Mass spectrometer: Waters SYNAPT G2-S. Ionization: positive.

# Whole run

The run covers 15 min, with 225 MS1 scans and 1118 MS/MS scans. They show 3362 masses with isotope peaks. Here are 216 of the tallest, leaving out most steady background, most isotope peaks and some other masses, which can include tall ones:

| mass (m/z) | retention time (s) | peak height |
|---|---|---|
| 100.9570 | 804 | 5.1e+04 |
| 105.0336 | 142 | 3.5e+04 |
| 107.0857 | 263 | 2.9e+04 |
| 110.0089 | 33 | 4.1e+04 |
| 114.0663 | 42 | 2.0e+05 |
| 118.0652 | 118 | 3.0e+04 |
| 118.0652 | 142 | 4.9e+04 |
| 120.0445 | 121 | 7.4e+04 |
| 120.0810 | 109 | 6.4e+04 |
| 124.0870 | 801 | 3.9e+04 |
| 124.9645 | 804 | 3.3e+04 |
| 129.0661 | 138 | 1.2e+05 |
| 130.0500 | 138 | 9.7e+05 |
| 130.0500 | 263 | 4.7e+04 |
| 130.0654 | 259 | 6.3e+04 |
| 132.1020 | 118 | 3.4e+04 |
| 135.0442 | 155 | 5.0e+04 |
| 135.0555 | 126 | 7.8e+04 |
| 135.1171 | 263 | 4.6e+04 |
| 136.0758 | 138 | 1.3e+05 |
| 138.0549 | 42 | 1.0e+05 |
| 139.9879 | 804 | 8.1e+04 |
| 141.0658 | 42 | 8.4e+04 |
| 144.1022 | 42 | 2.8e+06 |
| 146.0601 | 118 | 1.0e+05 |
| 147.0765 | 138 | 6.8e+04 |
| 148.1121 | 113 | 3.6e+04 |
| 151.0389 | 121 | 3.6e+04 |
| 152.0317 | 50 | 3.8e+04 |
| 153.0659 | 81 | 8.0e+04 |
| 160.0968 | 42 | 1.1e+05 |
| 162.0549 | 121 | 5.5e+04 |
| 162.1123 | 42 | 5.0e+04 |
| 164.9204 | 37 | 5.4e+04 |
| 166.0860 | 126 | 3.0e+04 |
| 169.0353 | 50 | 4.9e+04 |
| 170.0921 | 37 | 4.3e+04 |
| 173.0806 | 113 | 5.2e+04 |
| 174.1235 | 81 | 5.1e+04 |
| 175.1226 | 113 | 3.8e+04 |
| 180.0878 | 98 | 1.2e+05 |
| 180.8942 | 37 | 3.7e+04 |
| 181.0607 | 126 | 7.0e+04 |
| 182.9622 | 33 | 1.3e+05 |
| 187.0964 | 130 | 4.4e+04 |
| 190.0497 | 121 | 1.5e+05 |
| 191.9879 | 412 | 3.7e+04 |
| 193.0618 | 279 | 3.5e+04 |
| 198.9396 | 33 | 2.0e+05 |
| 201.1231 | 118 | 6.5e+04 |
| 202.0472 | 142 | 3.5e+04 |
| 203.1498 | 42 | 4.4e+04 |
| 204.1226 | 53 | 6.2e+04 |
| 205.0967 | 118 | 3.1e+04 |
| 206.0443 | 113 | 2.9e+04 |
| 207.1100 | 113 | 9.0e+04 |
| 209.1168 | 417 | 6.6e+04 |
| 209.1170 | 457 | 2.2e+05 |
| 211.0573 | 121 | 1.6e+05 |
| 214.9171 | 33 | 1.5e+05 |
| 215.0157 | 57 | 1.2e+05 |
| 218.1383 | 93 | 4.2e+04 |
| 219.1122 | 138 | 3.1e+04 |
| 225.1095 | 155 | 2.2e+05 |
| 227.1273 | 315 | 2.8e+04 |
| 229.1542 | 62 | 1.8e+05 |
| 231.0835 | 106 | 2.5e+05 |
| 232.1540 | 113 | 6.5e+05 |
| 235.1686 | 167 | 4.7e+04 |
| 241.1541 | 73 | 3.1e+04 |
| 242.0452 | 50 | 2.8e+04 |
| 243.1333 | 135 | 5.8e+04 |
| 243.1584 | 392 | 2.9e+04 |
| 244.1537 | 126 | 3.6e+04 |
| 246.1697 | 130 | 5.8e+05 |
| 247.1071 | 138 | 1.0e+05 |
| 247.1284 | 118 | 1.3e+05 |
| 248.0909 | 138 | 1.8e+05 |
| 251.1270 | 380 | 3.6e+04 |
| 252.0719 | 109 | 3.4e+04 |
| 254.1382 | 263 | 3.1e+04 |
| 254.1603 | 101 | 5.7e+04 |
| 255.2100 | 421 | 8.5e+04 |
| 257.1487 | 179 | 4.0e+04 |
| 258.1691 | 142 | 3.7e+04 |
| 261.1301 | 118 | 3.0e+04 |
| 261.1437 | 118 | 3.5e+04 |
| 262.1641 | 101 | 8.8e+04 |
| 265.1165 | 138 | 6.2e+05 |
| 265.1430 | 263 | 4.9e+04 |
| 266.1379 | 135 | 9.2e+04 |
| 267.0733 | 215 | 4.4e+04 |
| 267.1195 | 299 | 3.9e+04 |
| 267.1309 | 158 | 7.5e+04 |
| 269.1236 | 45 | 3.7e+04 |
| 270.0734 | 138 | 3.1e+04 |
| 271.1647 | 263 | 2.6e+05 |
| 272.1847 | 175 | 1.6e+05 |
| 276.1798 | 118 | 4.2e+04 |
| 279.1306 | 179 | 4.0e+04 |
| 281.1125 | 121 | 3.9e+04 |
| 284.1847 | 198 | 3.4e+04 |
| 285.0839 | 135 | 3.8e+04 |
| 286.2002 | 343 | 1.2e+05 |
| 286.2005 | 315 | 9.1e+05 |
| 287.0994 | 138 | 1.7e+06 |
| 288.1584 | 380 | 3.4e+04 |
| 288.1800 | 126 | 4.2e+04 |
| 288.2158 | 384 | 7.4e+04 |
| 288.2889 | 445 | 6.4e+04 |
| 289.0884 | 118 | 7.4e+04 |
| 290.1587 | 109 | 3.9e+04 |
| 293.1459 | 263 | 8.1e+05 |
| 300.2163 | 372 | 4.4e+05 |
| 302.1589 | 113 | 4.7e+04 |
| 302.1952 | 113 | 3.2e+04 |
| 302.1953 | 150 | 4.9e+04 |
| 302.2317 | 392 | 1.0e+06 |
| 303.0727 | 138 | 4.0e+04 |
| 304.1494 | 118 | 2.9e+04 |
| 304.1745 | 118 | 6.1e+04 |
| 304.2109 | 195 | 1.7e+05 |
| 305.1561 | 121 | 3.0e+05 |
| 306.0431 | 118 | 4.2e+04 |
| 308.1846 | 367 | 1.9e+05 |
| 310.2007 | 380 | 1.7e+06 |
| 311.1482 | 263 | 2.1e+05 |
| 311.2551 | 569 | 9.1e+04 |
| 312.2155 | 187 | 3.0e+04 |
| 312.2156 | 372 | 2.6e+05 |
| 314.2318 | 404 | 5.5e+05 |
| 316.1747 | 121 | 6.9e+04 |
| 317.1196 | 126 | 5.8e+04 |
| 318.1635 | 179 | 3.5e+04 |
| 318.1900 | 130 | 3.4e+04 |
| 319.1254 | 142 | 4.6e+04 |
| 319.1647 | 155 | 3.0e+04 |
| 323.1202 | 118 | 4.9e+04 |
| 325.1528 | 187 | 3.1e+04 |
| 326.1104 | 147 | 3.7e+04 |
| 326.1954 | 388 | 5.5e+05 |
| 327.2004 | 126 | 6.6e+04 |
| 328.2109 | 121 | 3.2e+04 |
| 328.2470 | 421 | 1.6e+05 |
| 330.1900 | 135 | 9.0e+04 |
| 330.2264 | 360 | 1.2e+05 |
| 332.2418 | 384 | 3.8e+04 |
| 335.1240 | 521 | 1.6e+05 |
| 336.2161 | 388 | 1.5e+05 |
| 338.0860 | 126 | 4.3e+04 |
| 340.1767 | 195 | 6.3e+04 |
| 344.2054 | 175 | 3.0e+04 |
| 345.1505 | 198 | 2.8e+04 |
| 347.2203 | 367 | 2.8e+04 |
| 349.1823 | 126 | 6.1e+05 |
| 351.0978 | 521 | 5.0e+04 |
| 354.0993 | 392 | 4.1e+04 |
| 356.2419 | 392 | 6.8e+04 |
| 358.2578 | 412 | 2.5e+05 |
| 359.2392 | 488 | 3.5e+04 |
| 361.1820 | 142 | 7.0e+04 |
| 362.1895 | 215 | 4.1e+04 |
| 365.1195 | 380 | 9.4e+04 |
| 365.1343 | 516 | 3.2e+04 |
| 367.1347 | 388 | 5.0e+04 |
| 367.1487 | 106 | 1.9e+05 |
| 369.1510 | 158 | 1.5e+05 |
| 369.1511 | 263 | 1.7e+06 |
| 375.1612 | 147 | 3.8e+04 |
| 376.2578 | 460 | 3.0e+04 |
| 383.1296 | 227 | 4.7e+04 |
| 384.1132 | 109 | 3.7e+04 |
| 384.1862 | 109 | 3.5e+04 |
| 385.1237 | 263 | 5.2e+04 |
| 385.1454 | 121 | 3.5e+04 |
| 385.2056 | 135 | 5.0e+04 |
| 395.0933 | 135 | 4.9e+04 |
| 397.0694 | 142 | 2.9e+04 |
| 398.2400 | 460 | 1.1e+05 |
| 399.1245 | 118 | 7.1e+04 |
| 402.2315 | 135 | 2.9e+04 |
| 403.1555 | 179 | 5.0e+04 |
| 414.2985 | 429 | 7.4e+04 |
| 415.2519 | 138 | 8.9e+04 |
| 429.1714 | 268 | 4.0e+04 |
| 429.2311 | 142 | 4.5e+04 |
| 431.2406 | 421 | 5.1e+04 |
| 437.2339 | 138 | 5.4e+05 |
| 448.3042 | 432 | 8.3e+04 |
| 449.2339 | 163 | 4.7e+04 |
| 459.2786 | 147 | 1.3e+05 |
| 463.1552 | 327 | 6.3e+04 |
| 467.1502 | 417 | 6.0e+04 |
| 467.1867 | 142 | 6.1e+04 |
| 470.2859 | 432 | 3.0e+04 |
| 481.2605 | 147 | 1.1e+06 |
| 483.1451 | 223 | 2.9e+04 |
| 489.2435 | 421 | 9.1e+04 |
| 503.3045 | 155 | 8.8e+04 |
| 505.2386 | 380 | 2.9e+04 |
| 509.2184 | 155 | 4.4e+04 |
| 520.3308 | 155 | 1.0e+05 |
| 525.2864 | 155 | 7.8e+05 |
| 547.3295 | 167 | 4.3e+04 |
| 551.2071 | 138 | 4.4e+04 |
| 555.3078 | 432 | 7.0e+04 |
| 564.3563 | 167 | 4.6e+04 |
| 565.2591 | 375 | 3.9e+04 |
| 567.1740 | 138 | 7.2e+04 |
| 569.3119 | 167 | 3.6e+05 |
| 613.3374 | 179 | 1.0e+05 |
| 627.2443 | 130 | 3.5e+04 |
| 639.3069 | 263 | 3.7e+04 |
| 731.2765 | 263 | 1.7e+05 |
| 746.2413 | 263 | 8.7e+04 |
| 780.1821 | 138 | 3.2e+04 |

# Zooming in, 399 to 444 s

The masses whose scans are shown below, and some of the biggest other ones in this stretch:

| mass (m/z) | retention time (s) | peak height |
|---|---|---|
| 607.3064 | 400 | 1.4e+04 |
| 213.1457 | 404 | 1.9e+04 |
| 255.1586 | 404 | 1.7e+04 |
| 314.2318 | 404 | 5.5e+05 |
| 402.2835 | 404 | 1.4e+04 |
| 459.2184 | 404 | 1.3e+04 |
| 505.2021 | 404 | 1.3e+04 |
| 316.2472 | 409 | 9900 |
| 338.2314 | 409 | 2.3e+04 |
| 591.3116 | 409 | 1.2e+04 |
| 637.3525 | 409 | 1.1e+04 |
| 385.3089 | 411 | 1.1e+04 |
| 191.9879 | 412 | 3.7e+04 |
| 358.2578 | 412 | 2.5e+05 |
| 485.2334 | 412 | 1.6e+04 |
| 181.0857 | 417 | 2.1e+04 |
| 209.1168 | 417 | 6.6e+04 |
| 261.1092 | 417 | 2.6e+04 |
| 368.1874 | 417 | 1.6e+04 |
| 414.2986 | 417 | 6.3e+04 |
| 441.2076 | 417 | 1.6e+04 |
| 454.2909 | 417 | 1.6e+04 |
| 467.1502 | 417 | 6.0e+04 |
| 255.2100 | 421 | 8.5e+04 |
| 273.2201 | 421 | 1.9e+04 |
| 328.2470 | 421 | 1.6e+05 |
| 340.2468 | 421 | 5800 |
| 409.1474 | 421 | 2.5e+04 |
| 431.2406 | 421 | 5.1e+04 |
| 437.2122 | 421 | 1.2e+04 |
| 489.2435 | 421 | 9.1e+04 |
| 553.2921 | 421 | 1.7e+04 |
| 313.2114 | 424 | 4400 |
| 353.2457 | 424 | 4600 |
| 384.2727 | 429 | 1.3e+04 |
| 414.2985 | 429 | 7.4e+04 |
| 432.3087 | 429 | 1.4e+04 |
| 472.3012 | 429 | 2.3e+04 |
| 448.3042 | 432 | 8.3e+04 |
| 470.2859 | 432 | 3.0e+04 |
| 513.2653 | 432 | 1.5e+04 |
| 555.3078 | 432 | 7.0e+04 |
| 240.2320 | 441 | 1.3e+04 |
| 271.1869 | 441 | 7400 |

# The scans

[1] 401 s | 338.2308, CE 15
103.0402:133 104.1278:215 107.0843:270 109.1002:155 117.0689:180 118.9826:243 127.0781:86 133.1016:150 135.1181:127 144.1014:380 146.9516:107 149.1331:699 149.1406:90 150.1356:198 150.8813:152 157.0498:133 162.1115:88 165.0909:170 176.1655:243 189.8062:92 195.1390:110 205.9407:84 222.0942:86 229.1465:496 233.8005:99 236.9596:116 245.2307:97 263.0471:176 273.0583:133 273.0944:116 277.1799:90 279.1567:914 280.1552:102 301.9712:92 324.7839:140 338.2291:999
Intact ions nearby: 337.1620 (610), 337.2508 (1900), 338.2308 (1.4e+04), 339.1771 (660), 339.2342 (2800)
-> Neutral losses: C3H9N to 279.1567. Fragments with one fitting formula: 149.1406 C5H17N4O+, 149.1331 C11H17+, 135.1181 C10H15+, 133.1016 C10H13+.

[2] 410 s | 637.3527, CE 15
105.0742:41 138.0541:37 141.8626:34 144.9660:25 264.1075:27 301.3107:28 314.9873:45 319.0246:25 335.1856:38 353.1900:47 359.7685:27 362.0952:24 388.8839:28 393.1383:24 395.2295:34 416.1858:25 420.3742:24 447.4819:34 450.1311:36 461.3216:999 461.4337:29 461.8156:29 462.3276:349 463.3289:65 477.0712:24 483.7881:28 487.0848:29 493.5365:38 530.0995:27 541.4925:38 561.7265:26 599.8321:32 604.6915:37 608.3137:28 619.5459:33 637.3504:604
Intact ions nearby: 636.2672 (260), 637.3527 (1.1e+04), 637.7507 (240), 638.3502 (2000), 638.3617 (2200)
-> Tentative composition C32H54NaO11+. A better scan would help confirm this. Estimated probability 0.79.
Assigned peaks:
- m/z 637.3504 precursor
- m/z 461.3216 C26H46NaO5+

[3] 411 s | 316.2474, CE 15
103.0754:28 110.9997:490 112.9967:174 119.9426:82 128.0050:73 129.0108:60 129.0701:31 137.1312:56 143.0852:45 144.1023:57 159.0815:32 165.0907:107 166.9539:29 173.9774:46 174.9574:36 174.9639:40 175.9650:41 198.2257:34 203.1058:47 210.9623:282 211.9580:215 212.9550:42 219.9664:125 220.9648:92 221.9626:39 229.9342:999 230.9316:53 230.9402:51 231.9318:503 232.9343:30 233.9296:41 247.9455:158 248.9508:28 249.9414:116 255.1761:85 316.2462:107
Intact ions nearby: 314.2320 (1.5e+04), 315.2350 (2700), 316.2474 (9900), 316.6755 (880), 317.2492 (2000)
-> Tentative composition C17H34NO4+. Much of the strong signal is not assigned to this ion.

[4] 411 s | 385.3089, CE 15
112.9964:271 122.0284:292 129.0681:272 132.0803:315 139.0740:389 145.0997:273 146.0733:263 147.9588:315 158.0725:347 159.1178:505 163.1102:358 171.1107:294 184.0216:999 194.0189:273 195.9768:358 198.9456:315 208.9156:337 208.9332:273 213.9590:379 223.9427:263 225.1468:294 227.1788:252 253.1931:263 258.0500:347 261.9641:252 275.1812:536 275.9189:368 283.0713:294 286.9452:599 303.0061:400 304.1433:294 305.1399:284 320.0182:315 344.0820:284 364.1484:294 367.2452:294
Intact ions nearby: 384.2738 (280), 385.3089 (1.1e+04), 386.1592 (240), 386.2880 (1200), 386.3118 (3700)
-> Composition C26H41O2+; not identified further. A better scan would help confirm this. Much of the strong signal is not assigned to this ion.

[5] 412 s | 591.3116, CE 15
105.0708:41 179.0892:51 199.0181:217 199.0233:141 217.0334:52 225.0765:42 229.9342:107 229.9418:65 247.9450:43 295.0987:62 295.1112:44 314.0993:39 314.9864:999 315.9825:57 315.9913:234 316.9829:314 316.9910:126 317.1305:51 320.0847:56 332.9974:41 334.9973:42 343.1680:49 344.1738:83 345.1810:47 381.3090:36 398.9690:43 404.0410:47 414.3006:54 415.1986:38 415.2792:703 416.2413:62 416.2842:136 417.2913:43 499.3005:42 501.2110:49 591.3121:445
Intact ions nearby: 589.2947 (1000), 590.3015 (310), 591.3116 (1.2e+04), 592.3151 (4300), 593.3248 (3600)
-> Composition C30H48NaO10+; not identified further. A better scan would help confirm this. Much of the strong signal is not assigned to this ion.

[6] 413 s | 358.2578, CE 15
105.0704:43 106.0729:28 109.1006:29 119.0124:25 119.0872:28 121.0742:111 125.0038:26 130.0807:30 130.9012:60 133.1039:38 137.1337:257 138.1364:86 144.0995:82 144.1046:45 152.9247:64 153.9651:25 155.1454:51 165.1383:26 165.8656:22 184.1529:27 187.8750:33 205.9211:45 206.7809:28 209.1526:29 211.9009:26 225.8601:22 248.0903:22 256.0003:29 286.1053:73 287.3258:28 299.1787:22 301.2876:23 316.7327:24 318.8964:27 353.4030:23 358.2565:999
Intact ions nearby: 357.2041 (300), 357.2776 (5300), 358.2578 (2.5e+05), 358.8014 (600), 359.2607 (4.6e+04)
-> Composition C19H36NO5+; not identified further. A better scan would help confirm this.

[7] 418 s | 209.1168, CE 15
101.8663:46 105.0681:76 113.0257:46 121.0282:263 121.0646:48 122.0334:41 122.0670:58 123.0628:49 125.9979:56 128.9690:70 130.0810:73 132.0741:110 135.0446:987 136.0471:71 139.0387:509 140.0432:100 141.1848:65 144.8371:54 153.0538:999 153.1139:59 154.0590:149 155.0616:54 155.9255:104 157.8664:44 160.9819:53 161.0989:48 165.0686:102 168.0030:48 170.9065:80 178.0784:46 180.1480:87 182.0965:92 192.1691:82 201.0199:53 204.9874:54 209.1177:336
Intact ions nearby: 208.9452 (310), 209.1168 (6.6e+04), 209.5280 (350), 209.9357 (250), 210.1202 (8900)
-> Composition C12H17O3+; not identified further. A better scan would help confirm this. Estimated probability 0.97.
Assigned peaks:
- m/z 209.1177 precursor
- m/z 153.0538 C8H9O3+ loss of C4H8
- m/z 139.0387 C7H7O3+ loss of C5H10
- m/z 135.0446 C8H7O2+ loss of C4H10O
- m/z 121.0646 C8H9O+ loss of C4H8O2
- m/z 121.0282 C7H5O2+ loss of C5H12O

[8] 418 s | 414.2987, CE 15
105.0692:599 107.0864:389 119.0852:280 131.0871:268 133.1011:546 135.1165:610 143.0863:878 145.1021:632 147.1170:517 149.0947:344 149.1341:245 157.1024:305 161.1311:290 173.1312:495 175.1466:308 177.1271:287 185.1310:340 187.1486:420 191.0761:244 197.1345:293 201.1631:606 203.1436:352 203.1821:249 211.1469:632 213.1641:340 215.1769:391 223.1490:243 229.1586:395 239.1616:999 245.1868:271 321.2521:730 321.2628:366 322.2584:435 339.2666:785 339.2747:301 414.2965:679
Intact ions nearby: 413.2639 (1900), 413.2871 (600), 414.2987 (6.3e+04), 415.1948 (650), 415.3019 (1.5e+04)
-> Composition C26H40NO3+; not identified further. Estimated probability 1.00. Class: Steroids and steroid derivatives.
Assigned peaks:
- m/z 414.2965 precursor
- m/z 339.2666 C24H35O+ loss of C2H5NO2
- m/z 229.1586 C16H21O+
- m/z 223.1490 C17H19+
- m/z 213.1641 C16H21+
- m/z 211.1469 C16H19+
- m/z 203.1436 C14H19O+
- m/z 201.1631 C15H21+
- m/z 187.1486 C14H19+
- m/z 185.1310 C14H17+
- m/z 177.1271 C12H17O+
- m/z 173.1312 C13H17+
- m/z 157.1024 C12H13+
- m/z 147.1170 C11H15+
- m/z 145.1021 C11H13+
- m/z 143.0863 C11H11+
- m/z 135.1165 C10H15+
- m/z 133.1011 C10H13+
- m/z 119.0852 C9H11+
- m/z 107.0864 C8H11+
- m/z 105.0692 C8H9+

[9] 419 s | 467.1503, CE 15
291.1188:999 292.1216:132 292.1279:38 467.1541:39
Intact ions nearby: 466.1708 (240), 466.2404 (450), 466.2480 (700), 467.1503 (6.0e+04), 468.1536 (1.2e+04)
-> Tentative composition C20H28NaO11+. Estimated probability 0.63.
Assigned peaks:
- m/z 467.1541 precursor
- m/z 291.1188 C14H20NaO5+

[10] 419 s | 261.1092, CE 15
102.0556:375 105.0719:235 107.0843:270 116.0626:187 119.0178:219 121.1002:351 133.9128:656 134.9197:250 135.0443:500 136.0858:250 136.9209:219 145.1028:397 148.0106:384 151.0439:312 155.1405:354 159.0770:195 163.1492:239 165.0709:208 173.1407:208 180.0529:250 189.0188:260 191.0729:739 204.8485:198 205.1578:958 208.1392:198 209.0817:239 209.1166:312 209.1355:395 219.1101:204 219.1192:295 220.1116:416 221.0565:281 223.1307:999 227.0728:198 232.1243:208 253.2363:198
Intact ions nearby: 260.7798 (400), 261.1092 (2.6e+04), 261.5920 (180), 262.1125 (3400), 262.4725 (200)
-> Fragments with one fitting formula: 102.0556 C4H8NO2+.

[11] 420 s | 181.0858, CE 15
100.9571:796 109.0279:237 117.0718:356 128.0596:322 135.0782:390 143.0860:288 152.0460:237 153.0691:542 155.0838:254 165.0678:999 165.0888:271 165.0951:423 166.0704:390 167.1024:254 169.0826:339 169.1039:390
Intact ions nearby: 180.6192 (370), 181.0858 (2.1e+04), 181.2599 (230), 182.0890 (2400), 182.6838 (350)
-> Tentative composition C10H13O3+. A better scan would help confirm this. Much of the strong signal is not assigned to this ion.

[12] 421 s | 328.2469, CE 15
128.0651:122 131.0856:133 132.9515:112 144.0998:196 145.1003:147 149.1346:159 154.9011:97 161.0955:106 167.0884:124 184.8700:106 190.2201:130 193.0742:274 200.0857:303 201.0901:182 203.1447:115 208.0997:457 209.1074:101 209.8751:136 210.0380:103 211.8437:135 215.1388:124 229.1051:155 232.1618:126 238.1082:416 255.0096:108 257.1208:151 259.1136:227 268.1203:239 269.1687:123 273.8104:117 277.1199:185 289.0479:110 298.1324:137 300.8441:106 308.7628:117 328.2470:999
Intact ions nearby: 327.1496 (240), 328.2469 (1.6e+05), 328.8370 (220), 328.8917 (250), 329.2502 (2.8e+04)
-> Tentative composition C18H34NO4+. A better scan would help confirm this. Much of the strong signal is not assigned to this ion.

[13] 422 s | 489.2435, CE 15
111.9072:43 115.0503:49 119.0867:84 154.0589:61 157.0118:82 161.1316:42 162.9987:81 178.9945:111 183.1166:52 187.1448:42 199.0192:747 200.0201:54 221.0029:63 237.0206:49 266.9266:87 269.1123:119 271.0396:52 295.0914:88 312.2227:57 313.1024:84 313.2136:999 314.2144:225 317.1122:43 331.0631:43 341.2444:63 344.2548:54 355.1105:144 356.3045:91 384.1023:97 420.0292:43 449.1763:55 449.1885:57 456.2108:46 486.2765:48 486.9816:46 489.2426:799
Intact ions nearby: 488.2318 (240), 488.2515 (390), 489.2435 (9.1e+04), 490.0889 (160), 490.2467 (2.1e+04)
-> [M+Na]+ of C25H38O8; a weak lead is Androsterone glucuronide, CC12CCC3C(CCC4CC(OC5OC(C(=O)O)C(O)C(O)C5O)CCC43C)C1CCC2=O or something close to it. A better scan would help confirm this. Estimated probability 0.53.
Assigned peaks:
- m/z 489.2426 precursor
- m/z 341.2444 C21H34NaO2+
- m/z 313.2136 C19H30NaO2+
- m/z 313.1024 C16H18NaO5+
- m/z 183.1166 C14H15+
- m/z 178.9945 C6H4NaO5+
- m/z 157.0118 C4H6NaO5+
- m/z 119.0867 C9H11+

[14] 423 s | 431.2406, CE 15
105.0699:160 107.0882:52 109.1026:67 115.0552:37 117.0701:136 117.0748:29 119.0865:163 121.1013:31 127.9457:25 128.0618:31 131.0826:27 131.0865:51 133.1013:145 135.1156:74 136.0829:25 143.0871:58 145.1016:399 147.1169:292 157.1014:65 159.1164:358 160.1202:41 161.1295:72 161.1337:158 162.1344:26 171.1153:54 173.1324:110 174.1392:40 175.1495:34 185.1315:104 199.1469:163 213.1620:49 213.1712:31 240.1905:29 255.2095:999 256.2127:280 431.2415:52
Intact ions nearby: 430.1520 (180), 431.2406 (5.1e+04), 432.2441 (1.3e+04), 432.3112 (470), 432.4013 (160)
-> Likely Androsterone glucuronide, CC12CCC3C(CCC4CC(OC5OC(C(=O)O)C(O)C(O)C5O)CCC43C)C1CCC2=O or a close isomer (C25H38O8, [M+H-2H2O]+). Estimated probability 0.80. Class: Steroids and steroid derivatives.
Assigned peaks:
- m/z 431.2415 precursor
- m/z 255.2095 C19H27+
- m/z 199.1469 C15H19+
- m/z 185.1315 C14H17+
- m/z 173.1324 C13H17+
- m/z 161.1337 C12H17+
- m/z 159.1164 C12H15+
- m/z 157.1014 C12H13+
- m/z 147.1169 C11H15+
- m/z 145.1016 C11H13+
- m/z 135.1156 C10H15+
- m/z 133.1013 C10H13+
- m/z 131.0865 C10H11+
- m/z 119.0865 C9H11+
- m/z 117.0701 C9H9+
- m/z 109.1026 C8H13+
- m/z 105.0699 C8H9+

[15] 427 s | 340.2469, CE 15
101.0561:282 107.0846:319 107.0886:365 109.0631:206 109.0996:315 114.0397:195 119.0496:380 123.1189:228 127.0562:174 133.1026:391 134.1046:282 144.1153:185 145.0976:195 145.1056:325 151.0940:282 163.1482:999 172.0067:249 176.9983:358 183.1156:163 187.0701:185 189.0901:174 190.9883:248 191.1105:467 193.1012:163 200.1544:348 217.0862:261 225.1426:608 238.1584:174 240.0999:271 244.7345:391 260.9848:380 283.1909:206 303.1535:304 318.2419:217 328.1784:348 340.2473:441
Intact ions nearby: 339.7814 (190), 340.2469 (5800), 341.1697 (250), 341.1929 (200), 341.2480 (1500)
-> Tentative composition C19H34NO4+. A better scan would help confirm this. Much of the strong signal is not assigned to this ion.

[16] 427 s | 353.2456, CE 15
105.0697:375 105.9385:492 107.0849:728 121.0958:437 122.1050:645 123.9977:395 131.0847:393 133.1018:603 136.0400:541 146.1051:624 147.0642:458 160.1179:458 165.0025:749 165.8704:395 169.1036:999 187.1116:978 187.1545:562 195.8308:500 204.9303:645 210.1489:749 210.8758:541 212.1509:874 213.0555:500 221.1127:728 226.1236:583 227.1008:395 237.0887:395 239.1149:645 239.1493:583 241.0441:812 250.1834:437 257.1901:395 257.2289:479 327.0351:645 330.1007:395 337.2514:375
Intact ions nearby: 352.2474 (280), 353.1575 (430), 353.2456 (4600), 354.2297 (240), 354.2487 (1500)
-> Tentative composition C24H33O2+. A better scan would help confirm this. Much of the strong signal is not assigned to this ion.

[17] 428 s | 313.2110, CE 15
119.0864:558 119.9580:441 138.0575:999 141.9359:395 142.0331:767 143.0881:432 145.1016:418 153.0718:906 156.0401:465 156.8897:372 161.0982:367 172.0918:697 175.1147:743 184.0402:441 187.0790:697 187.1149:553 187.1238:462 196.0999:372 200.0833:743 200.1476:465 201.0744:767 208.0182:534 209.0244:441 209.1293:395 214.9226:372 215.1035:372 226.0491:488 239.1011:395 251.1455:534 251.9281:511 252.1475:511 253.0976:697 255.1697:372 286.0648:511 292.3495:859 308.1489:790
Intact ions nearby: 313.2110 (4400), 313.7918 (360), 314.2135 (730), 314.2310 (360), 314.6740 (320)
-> Appears at about the same time as scan 13, whose fragments include this mass, so it may be a piece formed before the scan. Going by this scan only: Tentative composition C19H30NaO2+. Possibly formed in the source. Much of the strong signal is not assigned to this ion.

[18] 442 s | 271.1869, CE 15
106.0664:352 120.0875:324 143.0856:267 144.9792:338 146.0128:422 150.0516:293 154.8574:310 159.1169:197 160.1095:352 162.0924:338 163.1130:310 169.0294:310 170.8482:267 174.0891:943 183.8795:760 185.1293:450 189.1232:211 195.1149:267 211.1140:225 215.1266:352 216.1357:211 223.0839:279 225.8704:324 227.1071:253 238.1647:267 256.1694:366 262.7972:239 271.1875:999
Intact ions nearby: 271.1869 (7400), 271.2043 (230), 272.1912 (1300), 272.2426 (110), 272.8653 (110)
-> No confident match or formula.

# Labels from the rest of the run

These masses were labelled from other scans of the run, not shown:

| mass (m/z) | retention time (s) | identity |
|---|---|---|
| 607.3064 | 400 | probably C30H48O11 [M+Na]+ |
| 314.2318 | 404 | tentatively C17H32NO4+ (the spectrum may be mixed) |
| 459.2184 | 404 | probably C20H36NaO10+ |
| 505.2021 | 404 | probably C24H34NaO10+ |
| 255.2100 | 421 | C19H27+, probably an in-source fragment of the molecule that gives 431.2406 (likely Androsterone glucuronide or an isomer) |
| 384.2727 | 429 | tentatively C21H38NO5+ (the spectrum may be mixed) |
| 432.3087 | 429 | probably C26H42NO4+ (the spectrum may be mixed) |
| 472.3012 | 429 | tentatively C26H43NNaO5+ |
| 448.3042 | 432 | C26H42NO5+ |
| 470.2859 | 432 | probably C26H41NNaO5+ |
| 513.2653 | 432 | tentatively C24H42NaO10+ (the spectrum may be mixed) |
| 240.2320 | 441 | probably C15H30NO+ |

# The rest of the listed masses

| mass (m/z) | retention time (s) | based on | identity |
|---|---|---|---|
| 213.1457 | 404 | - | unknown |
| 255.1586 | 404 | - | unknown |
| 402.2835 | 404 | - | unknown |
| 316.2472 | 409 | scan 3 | tentatively C17H34NO4+ (the spectrum may be mixed) |
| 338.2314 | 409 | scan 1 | unknown |
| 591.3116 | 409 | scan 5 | probably C30H48NaO10+ (the spectrum may be mixed) |
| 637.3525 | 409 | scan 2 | tentatively C32H54NaO11+ |
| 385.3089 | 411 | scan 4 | probably C26H41O2+ (the spectrum may be mixed) |
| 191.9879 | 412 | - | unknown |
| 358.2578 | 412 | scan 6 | probably C19H36NO5+ |
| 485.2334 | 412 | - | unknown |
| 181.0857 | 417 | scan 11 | tentatively C10H13O3+ (the spectrum may be mixed) |
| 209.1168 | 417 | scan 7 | probably C12H17O3+ |
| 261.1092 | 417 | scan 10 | unknown |
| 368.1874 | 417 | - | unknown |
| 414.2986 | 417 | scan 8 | C26H40NO3+ |
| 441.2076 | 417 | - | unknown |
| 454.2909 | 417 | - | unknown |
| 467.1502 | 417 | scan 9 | tentatively C20H28NaO11+ |
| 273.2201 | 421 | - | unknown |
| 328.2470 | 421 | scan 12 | tentatively C18H34NO4+ (the spectrum may be mixed) |
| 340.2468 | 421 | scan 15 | tentatively C19H34NO4+ (the spectrum may be mixed) |
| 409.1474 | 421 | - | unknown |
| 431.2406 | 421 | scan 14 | likely Androsterone glucuronide or an isomer, C25H38O8 [M+H-2H2O]+ |
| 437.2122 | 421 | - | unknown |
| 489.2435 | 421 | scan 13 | tentatively Androsterone glucuronide or an isomer, C25H38O8 [M+Na]+ |
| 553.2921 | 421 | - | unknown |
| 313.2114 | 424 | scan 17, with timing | C19H30NaO2+, probably an in-source fragment of the molecule that gives 489.2435 (tentatively Androsterone glucuronide or an isomer) |
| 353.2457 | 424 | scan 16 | tentatively C24H33O2+ (the spectrum may be mixed) |
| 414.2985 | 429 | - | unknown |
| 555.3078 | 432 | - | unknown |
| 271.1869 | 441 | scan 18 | unknown |

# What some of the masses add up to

- At 421 s, 2 masses probably come from one molecule, likely Androsterone glucuronide or an isomer (C25H38O8): 431.2406 [M+H-2H2O]+ and 255.2100 fragment.
- At 421 s, 2 masses probably come from one molecule, tentatively Androsterone glucuronide or an isomer (C25H38O8): 489.2435 [M+Na]+ and 313.2114 fragment.